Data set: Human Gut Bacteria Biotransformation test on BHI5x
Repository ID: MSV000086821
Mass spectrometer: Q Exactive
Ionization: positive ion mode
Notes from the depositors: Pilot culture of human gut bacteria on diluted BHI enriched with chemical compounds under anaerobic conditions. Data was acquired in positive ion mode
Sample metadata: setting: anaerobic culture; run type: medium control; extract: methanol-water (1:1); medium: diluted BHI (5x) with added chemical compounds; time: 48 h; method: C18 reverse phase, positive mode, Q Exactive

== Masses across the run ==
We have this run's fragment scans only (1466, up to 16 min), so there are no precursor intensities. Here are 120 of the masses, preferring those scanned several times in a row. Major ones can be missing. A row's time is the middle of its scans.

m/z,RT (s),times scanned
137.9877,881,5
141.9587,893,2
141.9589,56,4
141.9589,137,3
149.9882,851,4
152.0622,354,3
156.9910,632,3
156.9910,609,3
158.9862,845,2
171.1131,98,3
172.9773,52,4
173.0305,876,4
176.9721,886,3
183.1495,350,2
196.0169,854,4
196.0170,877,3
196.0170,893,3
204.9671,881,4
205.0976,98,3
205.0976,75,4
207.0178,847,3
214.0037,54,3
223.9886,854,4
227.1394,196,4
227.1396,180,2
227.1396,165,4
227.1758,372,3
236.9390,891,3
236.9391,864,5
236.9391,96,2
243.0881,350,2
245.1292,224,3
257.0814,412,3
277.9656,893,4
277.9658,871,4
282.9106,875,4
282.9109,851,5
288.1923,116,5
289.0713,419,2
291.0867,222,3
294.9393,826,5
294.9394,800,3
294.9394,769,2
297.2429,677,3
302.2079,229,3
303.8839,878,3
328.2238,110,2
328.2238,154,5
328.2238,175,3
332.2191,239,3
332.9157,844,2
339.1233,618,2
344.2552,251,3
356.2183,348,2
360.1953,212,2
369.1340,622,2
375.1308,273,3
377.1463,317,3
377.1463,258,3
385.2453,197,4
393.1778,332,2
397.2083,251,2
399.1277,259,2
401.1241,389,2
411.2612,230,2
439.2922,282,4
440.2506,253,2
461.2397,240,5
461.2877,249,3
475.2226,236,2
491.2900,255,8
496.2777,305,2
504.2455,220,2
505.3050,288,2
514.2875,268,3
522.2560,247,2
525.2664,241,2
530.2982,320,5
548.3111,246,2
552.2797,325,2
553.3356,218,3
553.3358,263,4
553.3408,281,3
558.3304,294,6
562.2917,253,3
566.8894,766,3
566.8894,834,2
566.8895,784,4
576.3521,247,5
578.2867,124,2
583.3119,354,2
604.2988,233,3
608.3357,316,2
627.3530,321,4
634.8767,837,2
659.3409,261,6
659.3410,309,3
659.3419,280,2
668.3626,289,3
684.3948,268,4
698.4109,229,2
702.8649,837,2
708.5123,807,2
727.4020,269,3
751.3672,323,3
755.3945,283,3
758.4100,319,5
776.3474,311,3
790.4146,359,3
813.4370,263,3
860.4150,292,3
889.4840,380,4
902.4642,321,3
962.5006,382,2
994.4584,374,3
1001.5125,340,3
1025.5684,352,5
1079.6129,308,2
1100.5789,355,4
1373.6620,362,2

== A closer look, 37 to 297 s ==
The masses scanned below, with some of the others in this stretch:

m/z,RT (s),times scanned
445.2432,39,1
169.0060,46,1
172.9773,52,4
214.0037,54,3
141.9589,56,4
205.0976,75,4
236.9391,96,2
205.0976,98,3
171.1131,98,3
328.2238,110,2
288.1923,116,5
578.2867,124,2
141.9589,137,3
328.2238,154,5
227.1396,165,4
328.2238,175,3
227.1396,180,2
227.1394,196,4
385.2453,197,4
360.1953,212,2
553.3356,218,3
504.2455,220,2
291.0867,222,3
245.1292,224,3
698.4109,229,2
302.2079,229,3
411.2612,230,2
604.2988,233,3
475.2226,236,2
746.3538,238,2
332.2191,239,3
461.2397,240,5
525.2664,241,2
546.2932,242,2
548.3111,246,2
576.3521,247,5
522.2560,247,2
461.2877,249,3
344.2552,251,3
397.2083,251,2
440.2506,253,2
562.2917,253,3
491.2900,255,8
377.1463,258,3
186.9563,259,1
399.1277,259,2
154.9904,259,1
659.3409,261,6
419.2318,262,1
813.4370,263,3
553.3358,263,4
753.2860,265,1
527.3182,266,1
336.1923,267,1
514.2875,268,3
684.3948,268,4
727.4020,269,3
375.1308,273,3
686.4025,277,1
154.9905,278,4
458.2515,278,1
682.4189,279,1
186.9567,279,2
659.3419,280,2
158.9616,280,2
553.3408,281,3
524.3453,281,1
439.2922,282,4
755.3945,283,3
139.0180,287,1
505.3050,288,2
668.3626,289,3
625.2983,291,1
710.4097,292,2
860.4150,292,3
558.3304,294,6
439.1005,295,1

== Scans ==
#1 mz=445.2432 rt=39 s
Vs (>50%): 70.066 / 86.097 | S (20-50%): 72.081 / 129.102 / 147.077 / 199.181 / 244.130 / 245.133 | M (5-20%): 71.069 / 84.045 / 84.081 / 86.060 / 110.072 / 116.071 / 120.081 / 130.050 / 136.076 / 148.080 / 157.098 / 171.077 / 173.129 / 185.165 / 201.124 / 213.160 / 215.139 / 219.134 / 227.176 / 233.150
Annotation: Not annotated.

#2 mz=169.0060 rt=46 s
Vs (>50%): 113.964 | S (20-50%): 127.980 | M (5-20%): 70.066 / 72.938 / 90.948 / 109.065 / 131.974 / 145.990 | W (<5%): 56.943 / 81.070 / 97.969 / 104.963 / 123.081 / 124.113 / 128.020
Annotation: Reads as iron adduct ion (FeC5H9N2O+). Estimated probability 0.93.

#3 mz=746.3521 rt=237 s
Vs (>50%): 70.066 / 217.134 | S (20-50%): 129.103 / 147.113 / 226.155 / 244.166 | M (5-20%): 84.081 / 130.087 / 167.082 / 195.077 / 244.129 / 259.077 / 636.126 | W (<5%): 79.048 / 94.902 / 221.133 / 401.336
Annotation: C35H52N7O9S+; most likely C35H51N7O9S as [M+H]+. No structure assigned. Estimated probability 0.83. Likely class: Polypeptides.
Possible structures for C35H51N7O9S [M+H]+ (probability):
  0.20 CS(=O)CCC(NC(=O)C1CCC(=O)N1)C(=O)N1CCCC1C(=O)NC(Cc1ccccc1)C(=O)N1CCCC1C(=O)NC(CCCCN)C(=O)O (in silico)
  0.80 other
Peak assignments:
  70.066 C4H8N+
  84.081 C5H10N+
  129.103 C6H13N2O+
  130.087 C6H12NO2+
  147.113 C6H15N2O2+
  167.082 C8H11N2O2+
  195.077 C9H11N2O3+
  217.134 C13H17N2O+
  226.155 C11H20N3O2+
  244.129 C10H18N3O4+
  244.166 C11H22N3O3+

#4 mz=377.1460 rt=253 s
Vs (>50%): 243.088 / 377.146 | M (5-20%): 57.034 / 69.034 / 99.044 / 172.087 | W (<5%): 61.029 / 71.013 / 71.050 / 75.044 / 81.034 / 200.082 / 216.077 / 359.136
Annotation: Neutral formula C17H20N4O6 ([M+H]+); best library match Riboflavin, SMILES c12nc3cc(C)c(C)cc3n(CC(O)C(O)C(O)CO)c-1nc(=O)nc2O.
Peak assignments:
  57.034 C3H5O+
  61.029 C2H5O2+
  69.034 C4H5O+
  71.013 C3H3O2+
  71.050 C4H7O+
  75.044 C3H7O2+
  81.034 C5H5O+
  99.044 C5H7O2+
  172.087 C10H10N3+
  200.082 C11H10N3O+
  216.077 C11H10N3O2+
  243.088 C12H11N4O2+ from *n1c2nc(=O)nc(O)c-2nc2cc(C)c(C)cc21
  359.136 C17H19N4O5+
  377.146 C17H21N4O6+ (precursor)

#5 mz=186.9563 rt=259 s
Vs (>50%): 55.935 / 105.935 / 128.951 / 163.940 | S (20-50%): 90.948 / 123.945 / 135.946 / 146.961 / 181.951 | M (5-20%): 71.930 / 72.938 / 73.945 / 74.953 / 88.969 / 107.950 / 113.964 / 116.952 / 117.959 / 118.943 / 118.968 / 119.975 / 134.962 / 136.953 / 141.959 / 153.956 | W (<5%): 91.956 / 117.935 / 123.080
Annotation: Likely inorganic or metal-containing ion. Estimated probability 0.80.

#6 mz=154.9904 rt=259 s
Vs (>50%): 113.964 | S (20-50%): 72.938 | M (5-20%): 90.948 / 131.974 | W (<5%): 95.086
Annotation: Likely inorganic or metal-containing ion. Estimated probability 0.80.

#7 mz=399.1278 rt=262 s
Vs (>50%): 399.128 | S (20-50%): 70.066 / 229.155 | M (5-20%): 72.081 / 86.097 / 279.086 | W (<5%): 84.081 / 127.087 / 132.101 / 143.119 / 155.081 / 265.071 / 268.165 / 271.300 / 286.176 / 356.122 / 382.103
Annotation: Elutes with scan 4, and the two masses fit one molecule, C17H20N4O6, as [M+H]+ there and [M+Na]+ here. Likely Riboflavin, Cc1cc2nc3c(=O)[nH]c(=O)nc-3n(CC(O)C(O)C(O)CO)c2cc1C (C17H20N4O6, [M+Na]+). Estimated probability 0.89. Likely class: Pteridines and derivatives.
Possible structures for C17H20N4O6 [M+Na]+ (probability):
  0.89 Riboflavin, Cc1cc2nc3c(=O)[nH]c(=O)nc-3n(CC(O)C(O)C(O)CO)c2cc1C
  0.11 other
Peak assignments:
  70.066 C4H8N+
  72.081 C4H10N+
  84.081 C5H10N+
  86.097 C5H12N+
  127.087 C6H11N2O+
  132.101 C6H14NO2+
  143.119 C7H15N2O+
  155.081 C7H11N2O2+
  265.071 C13H13O6+
  279.086 C13H12N4NaO2+
  356.122 C16H19N3NaO5+
  382.103 C17H17N3NaO6+
  399.128 C17H20N4NaO6+ (precursor)

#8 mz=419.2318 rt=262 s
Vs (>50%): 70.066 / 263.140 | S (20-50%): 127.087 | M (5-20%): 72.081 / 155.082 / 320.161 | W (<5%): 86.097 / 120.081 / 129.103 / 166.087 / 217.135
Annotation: Best ion formula, uncertain: C18H35N4O5S+. This scan alone may not settle the call. Estimated probability 0.72.
Peak assignments:
  70.066 C4H8N+
  72.081 C4H10N+
  120.081 C8H10N+
  127.087 C6H11N2O+
  129.103 C6H13N2O+
  155.082 C7H11N2O2+

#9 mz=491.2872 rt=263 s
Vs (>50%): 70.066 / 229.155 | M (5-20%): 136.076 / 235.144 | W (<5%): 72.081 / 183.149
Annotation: Best ion formula, uncertain: C25H39N4O6+. Estimated probability 0.89.
Peak assignments:
  70.066 C4H8N+
  136.076 C8H10NO+
  229.155 C11H21N2O3+
  235.144 C13H19N2O2+

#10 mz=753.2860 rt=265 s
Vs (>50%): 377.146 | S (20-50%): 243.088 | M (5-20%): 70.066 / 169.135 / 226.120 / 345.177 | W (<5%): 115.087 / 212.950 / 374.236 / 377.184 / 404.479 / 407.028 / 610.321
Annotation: [2M+H]+ of C17H20N4O6; a weak lead is Riboflavin, Cc1cc2nc3c(=O)[nH]c(=O)nc-3n(CC(O)C(O)C(O)CO)c2cc1C or something close to it. Another ion of the same compound would help confirm this. Estimated probability 0.53.
Peak assignments:
  70.066 C4H8N+
  169.135 C9H17N2O+

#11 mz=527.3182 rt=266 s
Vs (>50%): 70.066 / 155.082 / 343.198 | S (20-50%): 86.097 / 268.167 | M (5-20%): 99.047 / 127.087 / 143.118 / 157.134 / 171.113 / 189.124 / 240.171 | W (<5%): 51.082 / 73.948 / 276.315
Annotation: C24H43N6O7+; most likely C24H42N6O7 as [M+H]+. No structure assigned. Estimated probability 0.84. Likely class: Polypeptides.
Peak assignments:
  70.066 C4H8N+
  86.097 C5H12N+
  127.087 C6H11N2O+
  143.118 C7H15N2O+
  155.082 C7H11N2O2+
  157.134 C8H17N2O+
  171.113 C8H15N2O2+
  189.124 C8H17N2O3+
  240.171 C12H22N3O2+
  268.167 C13H22N3O3+
  343.198 C15H27N4O5+

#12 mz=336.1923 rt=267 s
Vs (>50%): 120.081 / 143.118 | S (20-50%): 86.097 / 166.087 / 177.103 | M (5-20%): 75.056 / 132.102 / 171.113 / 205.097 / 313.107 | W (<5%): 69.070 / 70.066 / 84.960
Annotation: [M+H]+ of C17H25N3O4; a weak lead is Gly-Leu-Phe, CC(C)CC(NC(=O)CN)C(=O)NC(Cc1ccccc1)C(=O)O or something close to it. Estimated probability 0.52.
Possible structures for C17H25N3O4 [M+H]+ (probability):
  0.29 Gly-Leu-Phe, CC(C)CC(NC(=O)CN)C(=O)NC(Cc1ccccc1)C(=O)O
  0.05 Gly-Phe-Leu, CC(C)CC(NC(=O)C(Cc1ccccc1)NC(=O)CN)C(=O)O
  0.05 Gly-Phe-Ile, CCC(C)C(NC(=O)C(Cc1ccccc1)NC(=O)CN)C(=O)O
  0.05 Gly-Ile-Phe, CCC(C)C(NC(=O)CN)C(=O)NC(Cc1ccccc1)C(=O)O
  0.56 other
Peak assignments:
  75.056 C2H7N2O+
  86.097 C5H12N+
  120.081 C8H10N+
  132.102 C6H14NO2+
  143.118 C7H15N2O+
  166.087 C9H12NO2+
  171.113 C8H15N2O2+
  177.103 C10H13N2O+
  205.097 C11H13N2O2+

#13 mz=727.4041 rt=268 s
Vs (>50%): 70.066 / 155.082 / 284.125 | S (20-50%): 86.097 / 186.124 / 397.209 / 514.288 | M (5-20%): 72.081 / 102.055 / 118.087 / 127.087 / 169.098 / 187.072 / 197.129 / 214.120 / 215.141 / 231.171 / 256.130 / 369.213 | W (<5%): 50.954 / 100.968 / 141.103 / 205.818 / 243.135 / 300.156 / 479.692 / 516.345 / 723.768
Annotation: No annotation.

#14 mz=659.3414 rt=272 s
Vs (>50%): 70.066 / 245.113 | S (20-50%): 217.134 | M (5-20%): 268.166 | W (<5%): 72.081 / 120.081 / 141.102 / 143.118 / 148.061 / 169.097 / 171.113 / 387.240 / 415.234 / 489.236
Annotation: [M+H]+ of C32H46N6O9; a weak lead is CC(NC(=O)C(N)C(C)C)C(=O)N1CCCC1C(=O)NC(Cc1ccccc1)C(=O)N1CCCC1C(=O)NC(CCC(=O)O)C(=O)O or something close to it. Estimated probability 0.65. Likely class: Carboxylic acids and derivatives.
Peak assignments:
  70.066 C4H8N+
  72.081 C4H10N+
  120.081 C8H10N+
  217.134 C13H17N2O+
  245.113 C10H17N2O5+
  268.166 C13H22N3O3+
  489.236 C24H33N4O7+

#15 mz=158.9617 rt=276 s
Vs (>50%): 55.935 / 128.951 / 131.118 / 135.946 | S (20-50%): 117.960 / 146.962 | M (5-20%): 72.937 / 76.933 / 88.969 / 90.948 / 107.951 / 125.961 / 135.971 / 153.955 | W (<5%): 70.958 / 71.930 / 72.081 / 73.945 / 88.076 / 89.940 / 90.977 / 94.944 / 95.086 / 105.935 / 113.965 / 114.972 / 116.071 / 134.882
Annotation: Likely salt cluster ion. Estimated probability 0.80.

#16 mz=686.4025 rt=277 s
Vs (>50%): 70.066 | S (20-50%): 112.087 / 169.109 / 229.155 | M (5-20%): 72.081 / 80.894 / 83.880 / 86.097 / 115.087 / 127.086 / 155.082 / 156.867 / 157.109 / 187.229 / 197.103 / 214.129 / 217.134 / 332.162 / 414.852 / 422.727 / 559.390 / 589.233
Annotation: [M+H]+ of C33H51N9O7; a weak lead is CCC(C)C(NC(=O)C1CCCN1C(=O)C(Cc1ccccc1)NC(=O)C1CCCN1C(=O)CNC(=O)C(N)CCCNC(=N)N)C(=O)O or something close to it. Estimated probability 0.57.
Peak assignments:
  70.066 C4H8N+
  72.081 C4H10N+
  86.097 C5H12N+
  112.087 C5H10N3+
  115.087 C5H11N2O+
  127.086 C6H11N2O+
  155.082 C7H11N2O2+
  157.109 C6H13N4O+
  169.109 C7H13N4O+
  197.103 C8H13N4O2+
  214.129 C8H16N5O2+
  217.134 C13H17N2O+
  229.155 C11H21N2O3+
  559.390 C32H47N8O+

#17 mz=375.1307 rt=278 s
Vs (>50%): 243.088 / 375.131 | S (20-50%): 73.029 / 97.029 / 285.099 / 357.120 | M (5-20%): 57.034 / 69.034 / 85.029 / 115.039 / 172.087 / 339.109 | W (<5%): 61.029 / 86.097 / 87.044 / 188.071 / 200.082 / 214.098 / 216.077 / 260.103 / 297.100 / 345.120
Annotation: C17H19N4O6+; most likely C17H18N4O6 as [M+H]+. No structure assigned. Estimated probability 0.99. Likely class: Pteridines and derivatives.
Peak assignments:
  57.034 C3H5O+
  69.034 C4H5O+
  73.029 C3H5O2+
  85.029 C4H5O2+
  87.044 C4H7O2+
  97.029 C5H5O2+
  115.039 C5H7O3+
  172.087 C10H10N3+
  216.077 C11H10N3O2+
  243.088 C12H11N4O2+
  285.099 C14H13N4O3+
  339.109 C17H15N4O4+
  357.120 C17H17N4O5+
  375.131 C17H19N4O6+ (precursor)

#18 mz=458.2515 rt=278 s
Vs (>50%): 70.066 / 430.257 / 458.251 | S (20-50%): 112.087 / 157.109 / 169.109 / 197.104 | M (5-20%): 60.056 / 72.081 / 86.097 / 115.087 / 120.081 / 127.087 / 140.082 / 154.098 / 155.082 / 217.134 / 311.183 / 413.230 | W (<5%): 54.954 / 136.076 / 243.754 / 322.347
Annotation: Best ion formula, uncertain: C22H32N7O4+. Estimated probability 0.80. Likely class: Carboxylic acids and derivatives.
Possible structures for C22H31N7O4 [M+H]+ (probability):
  0.08 N=C(N)NCCCC1NC(=O)CNC(=O)C2CCCN2C(=O)C(Cc2ccccc2)NC1=O (in silico)
  0.04 N=C(N)NCCCC1NC(=O)C(Cc2ccccc2)NC(=O)C2CCCN2C(=O)CNC1=O (in silico)
  0.88 other
Peak assignments:
  70.066 C4H8N+
  72.081 C4H10N+
  86.097 C5H12N+
  112.087 C5H10N3+
  115.087 C5H11N2O+
  120.081 C8H10N+
  127.087 C6H11N2O+
  136.076 C8H10NO+
  140.082 C6H10N3O+
  154.098 C7H12N3O+
  155.082 C7H11N2O2+
  157.109 C6H13N4O+
  169.109 C7H13N4O+
  197.104 C8H13N4O2+
  217.134 C13H17N2O+
  311.183 C13H23N6O3+
  413.230 C21H29N6O3+
  430.257 C21H32N7O3+
  458.251 C22H32N7O4+ (precursor)

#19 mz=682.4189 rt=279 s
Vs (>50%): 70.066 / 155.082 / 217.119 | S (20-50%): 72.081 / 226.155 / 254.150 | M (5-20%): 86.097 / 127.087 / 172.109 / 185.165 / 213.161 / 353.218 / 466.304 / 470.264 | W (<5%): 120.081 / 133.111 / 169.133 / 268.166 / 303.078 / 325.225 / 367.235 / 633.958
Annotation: Unknown.

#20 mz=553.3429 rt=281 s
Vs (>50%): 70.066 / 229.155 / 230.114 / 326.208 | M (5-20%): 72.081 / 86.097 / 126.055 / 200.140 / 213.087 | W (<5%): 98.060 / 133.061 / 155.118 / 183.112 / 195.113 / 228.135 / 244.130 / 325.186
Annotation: Candidate ion formulas, none certain: C28H49N4O5S+ 0.34.

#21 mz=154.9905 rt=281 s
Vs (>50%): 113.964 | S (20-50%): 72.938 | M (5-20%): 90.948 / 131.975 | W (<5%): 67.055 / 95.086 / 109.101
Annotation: Likely inorganic or metal-containing ion. Estimated probability 0.80.

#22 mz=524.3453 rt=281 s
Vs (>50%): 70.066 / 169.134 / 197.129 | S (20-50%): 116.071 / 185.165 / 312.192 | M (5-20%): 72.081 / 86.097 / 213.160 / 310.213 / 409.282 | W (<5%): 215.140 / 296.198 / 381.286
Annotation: [M+H]+ of C26H45N5O6; a weak lead is CC(C)CC(NC(=O)C(N)C(C)C)C(=O)N1CCCC1C(=O)NC(C(=O)N1CCCC1C(=O)O)C(C)C or something close to it. Estimated probability 0.61. Likely class: Polypeptides.
Peak assignments:
  70.066 C4H8N+
  72.081 C4H10N+
  86.097 C5H12N+
  116.071 C5H10NO2+
  169.134 C9H17N2O+
  185.165 C10H21N2O+
  197.129 C10H17N2O2+
  213.160 C11H21N2O2+
  310.213 C16H28N3O3+
  312.192 C15H26N3O4+
  381.286 C20H37N4O3+
  409.282 C21H37N4O4+

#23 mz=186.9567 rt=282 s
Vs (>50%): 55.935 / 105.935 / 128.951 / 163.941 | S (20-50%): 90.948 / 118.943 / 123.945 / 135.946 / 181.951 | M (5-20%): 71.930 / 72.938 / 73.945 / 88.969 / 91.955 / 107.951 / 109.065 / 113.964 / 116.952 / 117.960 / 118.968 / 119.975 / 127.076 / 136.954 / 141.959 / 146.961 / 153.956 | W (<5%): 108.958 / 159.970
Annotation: Likely inorganic or metal-containing ion. Estimated probability 0.80.

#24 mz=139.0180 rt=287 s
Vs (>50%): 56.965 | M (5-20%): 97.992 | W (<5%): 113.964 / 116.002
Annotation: Reads as calcium adduct ion (CaC4H7N2O+). This scan alone may not settle the call. Estimated probability 0.90.

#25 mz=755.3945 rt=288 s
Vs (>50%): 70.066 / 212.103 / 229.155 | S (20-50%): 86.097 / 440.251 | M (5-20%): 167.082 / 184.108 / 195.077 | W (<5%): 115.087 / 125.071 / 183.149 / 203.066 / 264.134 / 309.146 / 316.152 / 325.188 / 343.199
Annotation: C33H55N8O12+; most likely C33H54N8O12 as [M+H]+. No structure assigned. Estimated probability 0.87.
Peak assignments:
  70.066 C4H8N+
  86.097 C5H12N+
  167.082 C8H11N2O2+
  183.149 C10H19N2O+
  184.108 C8H14N3O2+
  195.077 C9H11N2O3+
  212.103 C9H14N3O3+
  229.155 C11H21N2O3+

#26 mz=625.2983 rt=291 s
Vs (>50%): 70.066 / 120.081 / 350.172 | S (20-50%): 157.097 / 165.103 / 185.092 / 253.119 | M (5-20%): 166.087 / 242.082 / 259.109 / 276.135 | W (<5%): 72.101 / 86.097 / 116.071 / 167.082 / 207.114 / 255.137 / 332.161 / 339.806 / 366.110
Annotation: [M+H]+ of C31H40N6O8; a weak lead is NC(=O)CCC(NC(=O)C(N)Cc1ccccc1)C(=O)N1CCCC1C(=O)NC(CO)C(=O)NC(Cc1ccccc1)C(=O)O or something close to it. Estimated probability 0.62. Likely class: Carboxylic acids and derivatives.
Peak assignments:
  70.066 C4H8N+
  86.097 C5H12N+
  120.081 C8H10N+
  157.097 C7H13N2O2+
  165.103 C9H13N2O+
  166.087 C9H12NO2+
  167.082 C8H11N2O2+
  185.092 C8H13N2O3+
  207.114 C11H15N2O2+
  242.082 C14H12NO3+
  253.119 C12H17N2O4+
  259.109 C14H15N2O3+
  276.135 C14H18N3O3+
  332.161 C17H22N3O4+
  350.172 C17H24N3O5+

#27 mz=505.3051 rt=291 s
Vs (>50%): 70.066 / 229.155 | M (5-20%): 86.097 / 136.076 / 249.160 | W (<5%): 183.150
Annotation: [M+H]+ of C26H40N4O6; a weak lead is CCC(C)C(NC(=O)C1CCCN1C(=O)C(NC(=O)C(N)Cc1ccc(O)cc1)C(C)CC)C(=O)O or something close to it. Estimated probability 0.53.
Peak assignments:
  70.066 C4H8N+
  86.097 C5H12N+
  136.076 C8H10NO+
  229.155 C11H21N2O3+
  249.160 C14H21N2O2+

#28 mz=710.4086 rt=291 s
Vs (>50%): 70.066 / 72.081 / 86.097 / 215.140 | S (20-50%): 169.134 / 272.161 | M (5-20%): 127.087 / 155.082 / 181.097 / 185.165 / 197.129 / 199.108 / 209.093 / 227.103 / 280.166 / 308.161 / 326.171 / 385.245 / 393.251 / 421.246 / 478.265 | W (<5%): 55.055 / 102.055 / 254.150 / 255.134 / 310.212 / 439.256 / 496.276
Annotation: [M+H]+ of C33H55N7O10; probably CC(C)CC(NC(=O)C(NC(=O)C1CCCN1C(=O)C(N)CCC(=O)O)C(C)C)C(=O)NCC(=O)N1CCCC1C(=O)NC(C(=O)O)C(C)C or a near isomer. Estimated probability 0.74.
Peak assignments:
  55.055 C4H7+
  70.066 C4H8N+
  72.081 C4H10N+
  86.097 C5H12N+
  127.087 C6H11N2O+
  155.082 C7H11N2O2+
  169.134 C9H17N2O+
  181.097 C9H13N2O2+
  185.165 C10H21N2O+
  197.129 C10H17N2O2+
  199.108 C9H15N2O3+
  209.093 C10H13N2O3+
  215.140 C10H19N2O3+
  272.161 C12H22N3O4+
  280.166 C14H22N3O3+
  308.161 C15H22N3O4+
  326.171 C15H24N3O5+
  393.251 C20H33N4O4+
  421.246 C21H33N4O5+
  478.265 C22H40NO10+

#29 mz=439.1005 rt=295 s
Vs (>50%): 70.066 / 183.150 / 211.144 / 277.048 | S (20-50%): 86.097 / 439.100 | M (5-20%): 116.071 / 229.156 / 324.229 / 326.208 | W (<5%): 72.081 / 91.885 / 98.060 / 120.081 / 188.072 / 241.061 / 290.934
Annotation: Mass differences fit C6H10O5 to 277.048.

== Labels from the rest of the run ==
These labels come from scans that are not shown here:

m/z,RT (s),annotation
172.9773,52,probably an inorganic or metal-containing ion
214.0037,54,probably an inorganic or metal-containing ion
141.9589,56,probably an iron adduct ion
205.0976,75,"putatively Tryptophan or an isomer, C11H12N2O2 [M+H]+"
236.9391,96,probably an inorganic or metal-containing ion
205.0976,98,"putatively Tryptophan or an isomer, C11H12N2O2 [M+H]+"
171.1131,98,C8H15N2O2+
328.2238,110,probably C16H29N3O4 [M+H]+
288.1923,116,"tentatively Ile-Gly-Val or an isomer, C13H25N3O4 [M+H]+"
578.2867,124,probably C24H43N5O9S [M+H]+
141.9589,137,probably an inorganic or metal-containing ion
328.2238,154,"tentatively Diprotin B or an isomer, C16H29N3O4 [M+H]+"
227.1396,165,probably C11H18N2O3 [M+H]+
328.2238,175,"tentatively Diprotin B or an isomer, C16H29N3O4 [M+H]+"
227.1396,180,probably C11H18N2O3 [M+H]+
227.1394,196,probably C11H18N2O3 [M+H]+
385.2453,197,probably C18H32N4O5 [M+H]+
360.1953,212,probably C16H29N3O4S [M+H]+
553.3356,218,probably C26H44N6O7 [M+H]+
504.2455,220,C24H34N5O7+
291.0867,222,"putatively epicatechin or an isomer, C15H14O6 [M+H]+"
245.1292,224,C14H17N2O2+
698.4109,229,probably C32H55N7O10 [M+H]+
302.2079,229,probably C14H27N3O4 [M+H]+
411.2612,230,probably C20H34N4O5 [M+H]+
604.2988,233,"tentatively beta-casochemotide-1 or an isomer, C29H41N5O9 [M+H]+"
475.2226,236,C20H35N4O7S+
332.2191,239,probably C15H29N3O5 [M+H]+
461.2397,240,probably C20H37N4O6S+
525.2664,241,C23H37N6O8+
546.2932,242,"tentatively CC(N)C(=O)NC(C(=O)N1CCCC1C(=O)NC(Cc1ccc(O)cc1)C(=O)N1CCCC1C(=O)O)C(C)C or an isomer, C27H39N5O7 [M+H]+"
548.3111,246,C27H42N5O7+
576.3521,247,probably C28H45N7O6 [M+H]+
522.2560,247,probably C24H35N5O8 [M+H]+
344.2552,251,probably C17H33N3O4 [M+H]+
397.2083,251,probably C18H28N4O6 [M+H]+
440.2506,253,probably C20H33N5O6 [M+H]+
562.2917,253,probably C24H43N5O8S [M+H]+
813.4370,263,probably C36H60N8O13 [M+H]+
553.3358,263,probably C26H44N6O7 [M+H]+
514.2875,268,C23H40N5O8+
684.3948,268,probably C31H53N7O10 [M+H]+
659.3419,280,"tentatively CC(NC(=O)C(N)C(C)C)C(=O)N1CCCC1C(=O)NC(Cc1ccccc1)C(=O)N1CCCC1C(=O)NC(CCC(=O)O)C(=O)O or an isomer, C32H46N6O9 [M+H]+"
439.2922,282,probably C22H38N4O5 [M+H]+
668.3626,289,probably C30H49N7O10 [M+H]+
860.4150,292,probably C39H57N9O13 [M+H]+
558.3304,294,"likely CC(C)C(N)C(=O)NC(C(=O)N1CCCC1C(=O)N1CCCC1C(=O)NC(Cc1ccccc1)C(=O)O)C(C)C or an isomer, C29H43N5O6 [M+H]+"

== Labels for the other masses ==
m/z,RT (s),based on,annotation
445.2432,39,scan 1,unassigned
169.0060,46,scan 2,probably an iron adduct ion
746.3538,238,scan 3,probably C35H51N7O9S [M+H]+
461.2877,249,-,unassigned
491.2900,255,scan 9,tentatively C25H39N4O6+
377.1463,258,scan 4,"putatively Riboflavin, C17H20N4O6 [M+H]+"
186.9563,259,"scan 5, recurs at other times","probably an inorganic or metal-containing ion (perhaps background, or a peak's tail)"
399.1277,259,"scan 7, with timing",probably [M+Na]+ of the molecule that gives 377.1463 (putatively Riboflavin)
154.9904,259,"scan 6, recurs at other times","probably an inorganic or metal-containing ion (perhaps background, or a peak's tail)"
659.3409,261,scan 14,"tentatively CC(NC(=O)C(N)C(C)C)C(=O)N1CCCC1C(=O)NC(Cc1ccccc1)C(=O)N1CCCC1C(=O)NC(CCC(=O)O)C(=O)O or an isomer, C32H46N6O9 [M+H]+"
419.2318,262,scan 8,tentatively C18H35N4O5S+
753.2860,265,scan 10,"tentatively Riboflavin or an isomer, C17H20N4O6 [2M+H]+"
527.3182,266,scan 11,probably C24H42N6O7 [M+H]+
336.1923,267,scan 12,"tentatively Gly-Leu-Phe or an isomer, C17H25N3O4 [M+H]+"
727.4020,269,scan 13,unassigned
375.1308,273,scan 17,probably C17H18N4O6 [M+H]+
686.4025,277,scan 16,"tentatively CCC(C)C(NC(=O)C1CCCN1C(=O)C(Cc1ccccc1)NC(=O)C1CCCN1C(=O)CNC(=O)C(N)CCCNC(=N)N)C(=O)O or an isomer, C33H51N9O7 [M+H]+"
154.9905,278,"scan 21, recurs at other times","probably an inorganic or metal-containing ion (perhaps background, or a peak's tail)"
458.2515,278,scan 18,tentatively C22H32N7O4+
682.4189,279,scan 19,unassigned
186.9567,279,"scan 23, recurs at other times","probably an inorganic or metal-containing ion (perhaps background, or a peak's tail)"
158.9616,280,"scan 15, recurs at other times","probably a salt cluster ion (perhaps background, or a peak's tail)"
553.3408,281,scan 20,unassigned
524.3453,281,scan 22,"tentatively CC(C)CC(NC(=O)C(N)C(C)C)C(=O)N1CCCC1C(=O)NC(C(=O)N1CCCC1C(=O)O)C(C)C or an isomer, C26H45N5O6 [M+H]+"
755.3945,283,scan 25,probably C33H54N8O12 [M+H]+
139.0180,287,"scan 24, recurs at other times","probably a calcium adduct ion (perhaps background, or a peak's tail)"
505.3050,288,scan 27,"tentatively CCC(C)C(NC(=O)C1CCCN1C(=O)C(NC(=O)C(N)Cc1ccc(O)cc1)C(C)CC)C(=O)O or an isomer, C26H40N4O6 [M+H]+"
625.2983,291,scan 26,"tentatively NC(=O)CCC(NC(=O)C(N)Cc1ccccc1)C(=O)N1CCCC1C(=O)NC(CO)C(=O)NC(Cc1ccccc1)C(=O)O or an isomer, C31H40N6O8 [M+H]+"
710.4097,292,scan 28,"likely CC(C)CC(NC(=O)C(NC(=O)C1CCCN1C(=O)C(N)CCC(=O)O)C(C)C)C(=O)NCC(=O)N1CCCC1C(=O)NC(C(=O)O)C(C)C or an isomer, C33H55N7O10 [M+H]+"
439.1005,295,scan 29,unassigned

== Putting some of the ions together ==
- At 258 s, 2 masses probably come from one molecule, putatively Riboflavin (C17H20N4O6): 377.1463 [M+H]+ and 399.1277 [M+Na]+.